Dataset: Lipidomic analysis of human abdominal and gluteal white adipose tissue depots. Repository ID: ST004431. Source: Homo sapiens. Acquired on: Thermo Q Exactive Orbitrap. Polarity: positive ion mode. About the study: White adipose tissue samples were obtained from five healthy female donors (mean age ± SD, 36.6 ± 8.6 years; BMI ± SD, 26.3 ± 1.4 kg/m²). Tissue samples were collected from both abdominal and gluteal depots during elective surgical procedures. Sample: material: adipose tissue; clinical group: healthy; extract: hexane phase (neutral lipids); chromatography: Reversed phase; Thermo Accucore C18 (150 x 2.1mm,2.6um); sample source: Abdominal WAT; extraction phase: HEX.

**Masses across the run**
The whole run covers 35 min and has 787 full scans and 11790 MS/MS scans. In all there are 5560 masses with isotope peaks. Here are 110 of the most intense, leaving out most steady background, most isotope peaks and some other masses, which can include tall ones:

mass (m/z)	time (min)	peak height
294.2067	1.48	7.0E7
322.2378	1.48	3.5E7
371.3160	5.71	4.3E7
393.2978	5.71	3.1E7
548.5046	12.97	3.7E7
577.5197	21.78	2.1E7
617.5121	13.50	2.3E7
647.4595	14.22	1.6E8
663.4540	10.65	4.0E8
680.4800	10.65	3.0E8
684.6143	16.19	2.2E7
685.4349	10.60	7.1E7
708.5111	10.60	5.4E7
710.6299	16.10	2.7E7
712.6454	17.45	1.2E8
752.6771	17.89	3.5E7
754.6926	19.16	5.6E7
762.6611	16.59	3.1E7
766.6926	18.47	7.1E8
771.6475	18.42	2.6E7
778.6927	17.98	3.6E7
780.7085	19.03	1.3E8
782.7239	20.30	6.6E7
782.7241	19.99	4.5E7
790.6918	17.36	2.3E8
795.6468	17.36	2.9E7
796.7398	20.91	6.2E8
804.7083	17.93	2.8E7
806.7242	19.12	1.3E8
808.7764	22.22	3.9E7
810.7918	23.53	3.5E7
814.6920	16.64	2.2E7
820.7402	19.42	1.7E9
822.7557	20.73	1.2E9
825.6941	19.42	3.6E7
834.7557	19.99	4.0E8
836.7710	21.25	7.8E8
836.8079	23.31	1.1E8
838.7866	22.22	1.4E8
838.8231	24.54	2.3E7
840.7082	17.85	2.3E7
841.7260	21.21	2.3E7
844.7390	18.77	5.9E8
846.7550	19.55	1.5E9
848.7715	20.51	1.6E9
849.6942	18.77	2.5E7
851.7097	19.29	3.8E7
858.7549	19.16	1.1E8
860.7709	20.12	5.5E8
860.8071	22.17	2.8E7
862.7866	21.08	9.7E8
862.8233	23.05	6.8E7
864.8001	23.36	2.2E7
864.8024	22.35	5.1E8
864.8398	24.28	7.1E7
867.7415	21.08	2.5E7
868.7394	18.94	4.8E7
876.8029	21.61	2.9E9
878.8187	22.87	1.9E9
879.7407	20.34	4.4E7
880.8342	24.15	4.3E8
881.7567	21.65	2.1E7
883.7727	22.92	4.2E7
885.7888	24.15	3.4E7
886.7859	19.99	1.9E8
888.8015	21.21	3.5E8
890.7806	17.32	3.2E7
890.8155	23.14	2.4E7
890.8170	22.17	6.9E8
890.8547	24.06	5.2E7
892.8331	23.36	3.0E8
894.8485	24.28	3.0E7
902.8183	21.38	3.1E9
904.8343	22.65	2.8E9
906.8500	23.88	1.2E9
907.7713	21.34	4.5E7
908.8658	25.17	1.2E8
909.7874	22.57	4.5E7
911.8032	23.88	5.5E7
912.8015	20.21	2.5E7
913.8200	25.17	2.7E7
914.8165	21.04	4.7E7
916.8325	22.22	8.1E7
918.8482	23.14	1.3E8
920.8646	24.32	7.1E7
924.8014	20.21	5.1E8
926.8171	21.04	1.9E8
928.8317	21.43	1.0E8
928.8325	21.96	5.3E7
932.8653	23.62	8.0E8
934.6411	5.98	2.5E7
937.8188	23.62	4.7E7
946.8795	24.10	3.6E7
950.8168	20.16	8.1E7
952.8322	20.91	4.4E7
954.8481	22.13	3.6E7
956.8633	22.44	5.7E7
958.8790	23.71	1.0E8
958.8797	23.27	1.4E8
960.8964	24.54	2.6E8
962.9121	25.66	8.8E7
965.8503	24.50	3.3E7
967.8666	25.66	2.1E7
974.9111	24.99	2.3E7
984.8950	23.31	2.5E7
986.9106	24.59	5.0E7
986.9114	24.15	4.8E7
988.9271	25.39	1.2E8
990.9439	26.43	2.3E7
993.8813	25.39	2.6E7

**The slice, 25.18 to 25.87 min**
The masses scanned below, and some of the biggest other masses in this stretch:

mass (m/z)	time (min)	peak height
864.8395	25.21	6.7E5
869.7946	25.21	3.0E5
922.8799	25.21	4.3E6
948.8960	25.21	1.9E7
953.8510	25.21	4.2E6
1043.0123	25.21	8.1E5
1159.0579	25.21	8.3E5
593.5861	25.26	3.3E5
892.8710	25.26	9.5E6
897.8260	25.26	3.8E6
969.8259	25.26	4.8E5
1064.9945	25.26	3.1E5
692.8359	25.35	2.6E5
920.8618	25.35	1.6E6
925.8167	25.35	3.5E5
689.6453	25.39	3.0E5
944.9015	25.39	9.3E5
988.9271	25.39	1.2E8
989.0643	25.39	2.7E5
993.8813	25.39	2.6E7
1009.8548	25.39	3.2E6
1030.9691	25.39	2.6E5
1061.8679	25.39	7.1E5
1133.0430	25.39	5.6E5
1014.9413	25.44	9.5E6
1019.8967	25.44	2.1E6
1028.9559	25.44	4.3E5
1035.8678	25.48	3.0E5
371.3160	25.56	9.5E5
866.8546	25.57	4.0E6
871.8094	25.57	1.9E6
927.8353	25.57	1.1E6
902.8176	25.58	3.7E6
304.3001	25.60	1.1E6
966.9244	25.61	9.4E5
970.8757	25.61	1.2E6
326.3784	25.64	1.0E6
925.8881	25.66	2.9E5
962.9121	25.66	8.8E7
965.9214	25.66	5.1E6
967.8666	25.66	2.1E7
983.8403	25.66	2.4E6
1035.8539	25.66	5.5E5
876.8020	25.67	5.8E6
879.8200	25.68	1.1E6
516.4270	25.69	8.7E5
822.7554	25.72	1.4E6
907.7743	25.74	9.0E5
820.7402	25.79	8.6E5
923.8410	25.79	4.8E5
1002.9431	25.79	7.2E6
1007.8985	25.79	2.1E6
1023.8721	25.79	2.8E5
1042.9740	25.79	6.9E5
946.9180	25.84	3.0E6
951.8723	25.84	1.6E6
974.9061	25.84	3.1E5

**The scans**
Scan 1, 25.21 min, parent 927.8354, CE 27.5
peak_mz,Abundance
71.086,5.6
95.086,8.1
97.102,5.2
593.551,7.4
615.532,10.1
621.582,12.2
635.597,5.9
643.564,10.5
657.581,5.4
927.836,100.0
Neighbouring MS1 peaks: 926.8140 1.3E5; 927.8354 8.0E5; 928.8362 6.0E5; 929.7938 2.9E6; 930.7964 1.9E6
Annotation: Best ion formula, uncertain: C58H112NaO6+.
Fragment ions: 71.086 C5H11+; 95.086 C7H11+; 97.102 C7H13+; 635.597 C39H80NaO4+; 643.564 C40H76NaO4+; 657.581 C41H78NaO4+; 927.836 C58H112NaO6+ (precursor)

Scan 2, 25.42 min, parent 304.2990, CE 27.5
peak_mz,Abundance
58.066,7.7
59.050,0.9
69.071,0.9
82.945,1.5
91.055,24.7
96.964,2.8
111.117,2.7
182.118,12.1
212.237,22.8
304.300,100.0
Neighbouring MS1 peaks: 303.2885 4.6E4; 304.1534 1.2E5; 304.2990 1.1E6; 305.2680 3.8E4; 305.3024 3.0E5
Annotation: [M]+ of C21H38N: Benzododecinium, CCCCCCCCCCCC[N+](C)(C)Cc1ccccc1, or an isomer much like it. Estimated probability 0.99.
Fragment ions: 58.066 C3H8N+; 91.055 C7H7+; 111.117 C8H15+; 212.237 C14H30N+ (C7H8 lost); 304.300 C21H38N+ (precursor)

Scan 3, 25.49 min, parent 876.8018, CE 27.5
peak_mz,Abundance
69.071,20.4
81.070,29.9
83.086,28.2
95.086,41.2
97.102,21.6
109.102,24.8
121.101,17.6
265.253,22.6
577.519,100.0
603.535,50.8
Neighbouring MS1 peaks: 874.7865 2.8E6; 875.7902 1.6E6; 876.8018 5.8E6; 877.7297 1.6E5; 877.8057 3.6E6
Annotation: [M+NH4]+ of TG 52:2, C55H102O6 (rule-based lipid annotation).
Fragment ions: 69.071 C5H9+; 81.070 C6H9+; 83.086 C6H11+; 95.086 C7H11+; 97.102 C7H13+; 109.102 C8H13+; 265.253 C18H33O+; 577.519 C37H69O4+; 603.535 C39H71O4+

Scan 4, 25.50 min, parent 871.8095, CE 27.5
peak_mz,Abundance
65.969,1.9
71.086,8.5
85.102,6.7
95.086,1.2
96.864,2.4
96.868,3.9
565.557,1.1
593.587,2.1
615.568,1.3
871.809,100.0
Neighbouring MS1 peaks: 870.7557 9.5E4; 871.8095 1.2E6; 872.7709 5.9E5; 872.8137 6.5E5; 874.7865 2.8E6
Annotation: Best ion formula, uncertain: C55H108NaO5+. Estimated probability 0.59. Class: Glycerolipids.
Fragment ions: 71.086 C5H11+; 85.102 C6H13+; 95.086 C7H11+; 565.557 C37H73O3+; 593.587 C39H77O3+; 871.809 C55H108NaO5+ (precursor)

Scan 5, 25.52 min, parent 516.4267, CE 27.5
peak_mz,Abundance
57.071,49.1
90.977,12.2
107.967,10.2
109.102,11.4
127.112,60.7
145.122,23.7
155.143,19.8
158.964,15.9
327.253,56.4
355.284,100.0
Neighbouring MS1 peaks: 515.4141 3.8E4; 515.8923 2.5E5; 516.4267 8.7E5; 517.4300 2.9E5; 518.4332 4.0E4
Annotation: C29H58NO6+; most likely C29H54O6 as [M+NH4]+. No structure assigned. Estimated probability 0.99. Class: Glycerolipids.
Fragment ions: 57.071 C4H9+; 109.102 C8H13+; 127.112 C8H15O+; 145.122 C8H17O2+; 155.143 C10H19O+; 355.284 C21H39O4+

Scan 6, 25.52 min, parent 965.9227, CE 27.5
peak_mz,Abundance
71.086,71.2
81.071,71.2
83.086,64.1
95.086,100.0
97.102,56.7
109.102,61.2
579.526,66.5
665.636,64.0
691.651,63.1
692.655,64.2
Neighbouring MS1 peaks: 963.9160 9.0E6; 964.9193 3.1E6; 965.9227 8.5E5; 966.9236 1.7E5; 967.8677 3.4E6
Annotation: The ion is C60H121N2O6+. This ion alone may not settle the call. Estimated probability 0.92.
Fragment ions: 71.086 C5H11+; 81.071 C6H9+; 83.086 C6H11+; 95.086 C7H11+; 97.102 C7H13+; 109.102 C8H13+

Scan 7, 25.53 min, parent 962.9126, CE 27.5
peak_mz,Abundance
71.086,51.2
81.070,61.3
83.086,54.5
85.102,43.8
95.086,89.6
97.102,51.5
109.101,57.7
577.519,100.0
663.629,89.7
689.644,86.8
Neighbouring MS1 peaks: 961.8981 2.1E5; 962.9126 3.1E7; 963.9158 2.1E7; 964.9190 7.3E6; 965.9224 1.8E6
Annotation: Lipid: TG 58:1 (C61H116O6, [M+NH4]+). Sum composition; the individual chains are not resolved.
Fragment ions: 71.086 C5H11+; 81.070 C6H9+; 83.086 C6H11+; 85.102 C6H13+; 95.086 C7H11+; 97.102 C7H13+; 109.101 C8H13+; 577.519 C37H69O4+

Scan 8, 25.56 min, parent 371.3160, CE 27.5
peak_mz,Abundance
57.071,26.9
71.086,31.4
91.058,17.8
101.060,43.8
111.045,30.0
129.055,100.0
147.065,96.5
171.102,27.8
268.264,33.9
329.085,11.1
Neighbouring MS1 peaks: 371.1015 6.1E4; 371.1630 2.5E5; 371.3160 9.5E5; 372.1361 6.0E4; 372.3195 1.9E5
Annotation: [M+H]+ of C22H42O4. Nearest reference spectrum Di(2-ethylhexyl) adipate, CCCCC(CC)COC(=O)CCCCC(=O)OCC(CC)CCCC; the fit is partial, so an isomer is as likely. Class: Lipids and lipid-like molecules > Fatty Acyls.
Fragment ions: 57.071 C4H9+; 71.086 C5H11+; 101.060 C5H9O2+; 111.045 C6H7O2+; 129.055 C6H9O3+; 147.065 C6H11O4+

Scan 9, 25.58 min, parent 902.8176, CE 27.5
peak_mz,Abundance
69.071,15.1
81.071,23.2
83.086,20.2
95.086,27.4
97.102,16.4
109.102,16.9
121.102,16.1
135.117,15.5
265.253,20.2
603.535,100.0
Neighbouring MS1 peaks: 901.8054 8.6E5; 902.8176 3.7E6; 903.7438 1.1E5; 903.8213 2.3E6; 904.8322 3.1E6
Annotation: triacylglycerol; TG 54:3; C57H104O6; [M+NH4]+. Sum composition; the individual chains are not resolved.
Fragment ions: 69.071 C5H9+; 81.071 C6H9+; 83.086 C6H11+; 95.086 C7H11+; 97.102 C7H13+; 109.102 C8H13+; 265.253 C18H33O+; 603.535 C39H71O4+

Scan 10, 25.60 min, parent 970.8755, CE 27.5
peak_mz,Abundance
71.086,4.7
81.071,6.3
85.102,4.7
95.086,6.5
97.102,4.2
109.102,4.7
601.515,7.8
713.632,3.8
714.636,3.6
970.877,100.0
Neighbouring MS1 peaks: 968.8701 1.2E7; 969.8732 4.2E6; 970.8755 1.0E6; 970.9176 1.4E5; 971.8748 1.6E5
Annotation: Best ion formula, uncertain: C60H117NNaO6+. This ion alone may not settle the call. Estimated probability 0.79.
Fragment ions: 71.086 C5H11+; 81.071 C6H9+; 85.102 C6H13+; 95.086 C7H11+; 97.102 C7H13+; 109.102 C8H13+; 970.877 C60H117NNaO6+ (precursor)

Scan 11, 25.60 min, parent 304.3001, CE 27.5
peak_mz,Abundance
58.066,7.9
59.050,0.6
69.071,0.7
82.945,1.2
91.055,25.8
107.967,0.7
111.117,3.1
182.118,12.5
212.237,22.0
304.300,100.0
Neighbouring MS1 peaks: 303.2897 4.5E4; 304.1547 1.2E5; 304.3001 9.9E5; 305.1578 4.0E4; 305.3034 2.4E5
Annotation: [M]+ of C21H38N: Benzododecinium, CCCCCCCCCCCC[N+](C)(C)Cc1ccccc1, or an isomer much like it. Estimated probability 0.99.
Fragment ions: 58.066 C3H8N+; 91.055 C7H7+; 111.117 C8H15+; 212.237 C14H30N+ (C7H8 lost); 304.300 C21H38N+ (precursor)

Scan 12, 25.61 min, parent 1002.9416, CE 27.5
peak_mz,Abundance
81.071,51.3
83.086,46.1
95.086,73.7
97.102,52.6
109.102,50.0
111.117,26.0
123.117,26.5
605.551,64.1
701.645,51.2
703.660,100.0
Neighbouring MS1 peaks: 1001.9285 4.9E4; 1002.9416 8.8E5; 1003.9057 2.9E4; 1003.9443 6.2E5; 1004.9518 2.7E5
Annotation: [M+NH4]+ of TG 61:2, C64H120O6 (rule-based lipid annotation).
Fragment ions: 81.071 C6H9+; 83.086 C6H11+; 95.086 C7H11+; 97.102 C7H13+; 109.102 C8H13+; 111.117 C8H15+; 123.117 C9H15+; 605.551 C39H73O4+

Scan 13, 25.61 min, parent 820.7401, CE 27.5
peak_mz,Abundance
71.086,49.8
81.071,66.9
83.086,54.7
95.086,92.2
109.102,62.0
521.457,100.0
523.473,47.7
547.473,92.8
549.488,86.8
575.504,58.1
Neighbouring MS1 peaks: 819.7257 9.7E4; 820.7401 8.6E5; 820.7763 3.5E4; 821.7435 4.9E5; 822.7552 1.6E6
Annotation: triacylglycerol; TG 48:2; C51H94O6; [M+NH4]+.
Fragment ions: 71.086 C5H11+; 81.071 C6H9+; 83.086 C6H11+; 95.086 C7H11+; 109.102 C8H13+; 521.457 C33H61O4+; 523.473 C33H63O4+; 547.473 C35H63O4+; 549.488 C35H65O4+; 575.504 C37H67O4+

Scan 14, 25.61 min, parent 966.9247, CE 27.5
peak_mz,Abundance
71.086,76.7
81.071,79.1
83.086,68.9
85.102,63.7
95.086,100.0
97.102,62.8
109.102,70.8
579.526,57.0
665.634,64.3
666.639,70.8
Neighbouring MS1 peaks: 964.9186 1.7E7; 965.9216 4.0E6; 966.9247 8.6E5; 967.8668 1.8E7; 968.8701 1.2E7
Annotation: Small ions: 109.102 C8H13+, 97.102 C7H13+, 95.086 C7H11+, 85.102 C6H13+, 83.086 C6H11+, 81.071 C6H9+, 71.086 C5H11+.

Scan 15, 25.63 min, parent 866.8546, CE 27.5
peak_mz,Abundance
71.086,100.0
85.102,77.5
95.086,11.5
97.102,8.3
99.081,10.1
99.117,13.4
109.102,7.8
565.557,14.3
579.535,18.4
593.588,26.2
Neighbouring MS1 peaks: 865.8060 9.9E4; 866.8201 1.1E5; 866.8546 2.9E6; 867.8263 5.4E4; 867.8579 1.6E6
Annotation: Best ion formula, uncertain: C55H112NO5+.
Fragment ions: 71.086 C5H11+; 85.102 C6H13+; 95.086 C7H11+; 97.102 C7H13+; 99.081 C6H11O+; 99.117 C7H15+; 109.102 C8H13+; 565.557 C37H73O3+; 593.588 C39H77O3+

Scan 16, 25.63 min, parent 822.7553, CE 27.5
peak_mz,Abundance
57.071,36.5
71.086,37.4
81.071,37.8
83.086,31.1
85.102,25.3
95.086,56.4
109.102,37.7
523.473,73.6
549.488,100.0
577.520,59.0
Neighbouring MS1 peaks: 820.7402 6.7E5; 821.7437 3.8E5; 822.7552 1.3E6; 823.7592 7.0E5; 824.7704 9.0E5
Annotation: Lipid: TG 48:1 (C51H96O6, [M+NH4]+).
Fragment ions: 57.071 C4H9+; 71.086 C5H11+; 81.071 C6H9+; 83.086 C6H11+; 85.102 C6H13+; 95.086 C7H11+; 109.102 C8H13+; 523.473 C33H63O4+; 549.488 C35H65O4+; 577.520 C37H69O4+

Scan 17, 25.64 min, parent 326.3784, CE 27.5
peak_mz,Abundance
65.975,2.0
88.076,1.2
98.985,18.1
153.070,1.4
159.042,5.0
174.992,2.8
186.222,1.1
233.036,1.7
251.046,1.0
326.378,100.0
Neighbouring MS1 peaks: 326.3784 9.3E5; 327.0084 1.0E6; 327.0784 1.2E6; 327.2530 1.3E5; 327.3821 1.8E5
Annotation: Best ion formula, uncertain: C22H48N+.

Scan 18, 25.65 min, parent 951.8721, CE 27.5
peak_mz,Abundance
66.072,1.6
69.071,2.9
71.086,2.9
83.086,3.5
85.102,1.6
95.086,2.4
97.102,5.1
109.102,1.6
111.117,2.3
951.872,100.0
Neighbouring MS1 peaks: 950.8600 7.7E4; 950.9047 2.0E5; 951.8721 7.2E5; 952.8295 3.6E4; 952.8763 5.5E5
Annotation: Best ion formula, uncertain: C61H116NaO5+.
Fragment ions: 69.071 C5H9+; 71.086 C5H11+; 83.086 C6H11+; 85.102 C6H13+; 95.086 C7H11+; 97.102 C7H13+; 109.102 C8H13+; 111.117 C8H15+; 951.872 C61H116NaO5+ (precursor)

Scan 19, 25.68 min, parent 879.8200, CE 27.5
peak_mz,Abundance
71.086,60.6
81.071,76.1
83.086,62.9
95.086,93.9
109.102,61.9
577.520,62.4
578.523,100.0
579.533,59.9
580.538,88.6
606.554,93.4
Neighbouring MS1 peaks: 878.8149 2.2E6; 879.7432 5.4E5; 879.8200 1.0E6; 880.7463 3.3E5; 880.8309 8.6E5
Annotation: Small ions: 109.102 C8H13+, 95.086 C7H11+, 83.086 C6H11+, 81.071 C6H9+, 71.086 C5H11+.

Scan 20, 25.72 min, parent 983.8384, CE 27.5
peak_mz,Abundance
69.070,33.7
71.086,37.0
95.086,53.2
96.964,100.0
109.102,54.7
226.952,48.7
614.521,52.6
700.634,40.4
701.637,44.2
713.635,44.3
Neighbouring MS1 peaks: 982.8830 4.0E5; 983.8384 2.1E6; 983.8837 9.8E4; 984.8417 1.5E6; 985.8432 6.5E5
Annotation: Appears at about the same time as scan 7, and the two masses fit one molecule, C61H116O6, as [M+NH4]+ there and [M+K]+ here. The ion is then C61H116KO6+.

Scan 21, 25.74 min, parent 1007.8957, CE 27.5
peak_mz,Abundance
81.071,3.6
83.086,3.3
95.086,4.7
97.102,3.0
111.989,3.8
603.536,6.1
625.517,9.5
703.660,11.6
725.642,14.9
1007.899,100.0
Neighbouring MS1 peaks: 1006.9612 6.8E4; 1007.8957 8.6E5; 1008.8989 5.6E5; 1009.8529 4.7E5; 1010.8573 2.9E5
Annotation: Appears at about the same time as scan 12, and together they fit one molecule, C64H120O6, as [M+NH4]+ there and [M+Na]+ here. The ion is then C64H120NaO6+.
Fragment ions: 81.071 C6H9+; 83.086 C6H11+; 95.086 C7H11+; 97.102 C7H13+; 625.517 C39H70NaO4+; 1007.899 C64H120NaO6+ (precursor)

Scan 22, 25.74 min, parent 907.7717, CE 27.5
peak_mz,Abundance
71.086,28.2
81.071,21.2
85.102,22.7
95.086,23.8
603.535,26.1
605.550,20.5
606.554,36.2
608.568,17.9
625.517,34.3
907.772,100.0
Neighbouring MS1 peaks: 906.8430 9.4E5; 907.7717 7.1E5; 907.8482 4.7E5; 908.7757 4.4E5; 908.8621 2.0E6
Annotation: The ion is C57H104NaO6+. Estimated probability 0.95. Class: Glycerolipids. The spectrum may be mixed.
Fragment ions: 71.086 C5H11+; 81.071 C6H9+; 85.102 C6H13+; 95.086 C7H11+; 605.550 C37H74NaO4+; 907.772 C57H104NaO6+ (precursor)

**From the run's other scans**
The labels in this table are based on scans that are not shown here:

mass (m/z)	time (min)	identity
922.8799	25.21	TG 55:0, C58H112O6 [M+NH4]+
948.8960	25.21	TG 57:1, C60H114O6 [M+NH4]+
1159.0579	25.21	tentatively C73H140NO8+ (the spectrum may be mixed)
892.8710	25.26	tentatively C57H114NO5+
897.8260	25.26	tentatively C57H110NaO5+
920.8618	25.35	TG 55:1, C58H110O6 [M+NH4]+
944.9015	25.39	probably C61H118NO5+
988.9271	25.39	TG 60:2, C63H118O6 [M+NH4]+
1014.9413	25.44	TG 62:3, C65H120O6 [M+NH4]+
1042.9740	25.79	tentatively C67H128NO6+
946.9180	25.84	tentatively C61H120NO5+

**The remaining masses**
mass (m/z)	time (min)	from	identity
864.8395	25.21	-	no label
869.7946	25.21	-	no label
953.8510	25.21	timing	probably [M+Na]+ of the molecule that gives 948.8960 (TG 57:1)
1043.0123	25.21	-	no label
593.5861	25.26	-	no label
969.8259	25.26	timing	probably [M+K]+ of the molecule that gives 948.8960 (TG 57:1)
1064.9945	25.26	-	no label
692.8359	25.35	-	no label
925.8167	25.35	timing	probably [M+Na]+ of the molecule that gives 920.8618 (TG 55:1)
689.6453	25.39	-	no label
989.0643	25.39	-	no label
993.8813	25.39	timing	probably [M+Na]+ of the molecule that gives 988.9271 (TG 60:2)
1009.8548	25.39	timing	probably [M+K]+ of the molecule that gives 988.9271 (TG 60:2)
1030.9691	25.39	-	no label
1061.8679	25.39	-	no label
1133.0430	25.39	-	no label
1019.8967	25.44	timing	probably [M+Na]+ of the molecule that gives 1014.9413 (TG 62:3)
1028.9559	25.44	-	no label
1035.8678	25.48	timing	probably [M+K]+ of the molecule that gives 1014.9413 (TG 62:3)
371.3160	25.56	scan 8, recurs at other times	tentatively Di(2-ethylhexyl) adipate or an isomer, C22H42O4 [M+H]+, usually a lab contaminant (perhaps background, or a peak's tail)
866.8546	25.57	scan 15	tentatively C55H112NO5+
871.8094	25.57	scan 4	tentatively C55H108NaO5+
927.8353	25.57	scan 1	tentatively C58H112NaO6+
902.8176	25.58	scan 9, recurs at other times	TG 54:3, C57H104O6 [M+NH4]+ (perhaps background, or a peak's tail)
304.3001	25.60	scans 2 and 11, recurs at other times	Benzododecinium or an isomer, C21H38N [M]+, usually a lab contaminant (perhaps background, or a peak's tail)
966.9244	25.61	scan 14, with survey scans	probably an isotope peak of 962.9121
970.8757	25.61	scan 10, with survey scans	probably an isotope peak of 967.8666, and not the ion that its scan alone suggests
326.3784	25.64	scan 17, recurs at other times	tentatively C22H48N+ (perhaps background, or a peak's tail)
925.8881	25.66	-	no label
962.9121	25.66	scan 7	TG 58:1, C61H116O6 [M+NH4]+
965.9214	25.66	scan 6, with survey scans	probably an isotope peak of 962.9121, and not the ion that its scan alone suggests
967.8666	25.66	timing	probably [M+Na]+ of the molecule that gives 962.9121 (TG 58:1)
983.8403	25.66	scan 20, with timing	probably [M+K]+ of the molecule that gives 962.9121 (TG 58:1)
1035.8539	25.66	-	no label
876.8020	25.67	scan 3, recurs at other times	TG 52:2, C55H102O6 [M+NH4]+ (perhaps background, or a peak's tail)
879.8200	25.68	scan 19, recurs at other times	no label (perhaps background, or a peak's tail)
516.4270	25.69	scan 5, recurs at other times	probably C29H54O6 [M+NH4]+ (perhaps background, or a peak's tail)
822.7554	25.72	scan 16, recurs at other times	TG 48:1, C51H96O6 [M+NH4]+ (perhaps background, or a peak's tail)
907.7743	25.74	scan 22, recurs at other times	C57H104NaO6+ (the spectrum may be mixed) (perhaps background, or a peak's tail)
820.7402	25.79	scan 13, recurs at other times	TG 48:2, C51H94O6 [M+NH4]+ (perhaps background, or a peak's tail)
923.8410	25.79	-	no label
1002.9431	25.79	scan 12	TG 61:2, C64H120O6 [M+NH4]+
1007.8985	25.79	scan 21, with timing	probably [M+Na]+ of the molecule that gives 1002.9431 (TG 61:2)
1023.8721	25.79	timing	probably [M+K]+ of the molecule that gives 1002.9431 (TG 61:2)
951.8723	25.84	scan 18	tentatively C61H116NaO5+
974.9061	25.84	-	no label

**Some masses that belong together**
- At 25.21 min, 3 masses probably come from one molecule, TG 57:1 (C60H114O6): 948.8960 [M+NH4]+, 953.8510 [M+Na]+ and 969.8259 [M+K]+.
- At 25.35 min, 2 masses probably come from one molecule, TG 55:1 (C58H110O6): 920.8618 [M+NH4]+ and 925.8167 [M+Na]+.
- At 25.39 min, 3 masses probably come from one molecule, TG 60:2 (C63H118O6): 988.9271 [M+NH4]+, 993.8813 [M+Na]+ and 1009.8548 [M+K]+.
- At 25.44 min, 3 masses probably come from one molecule, TG 62:3 (C65H120O6): 1014.9413 [M+NH4]+, 1019.8967 [M+Na]+ and 1035.8678 [M+K]+.
- At 25.66 min, 3 masses probably come from one molecule, TG 58:1 (C61H116O6): 962.9121 [M+NH4]+, 967.8666 [M+Na]+ and 983.8403 [M+K]+.
- At 25.79 min, 3 masses probably come from one molecule, TG 61:2 (C64H120O6): 1002.9431 [M+NH4]+, 1007.8985 [M+Na]+ and 1023.8721 [M+K]+.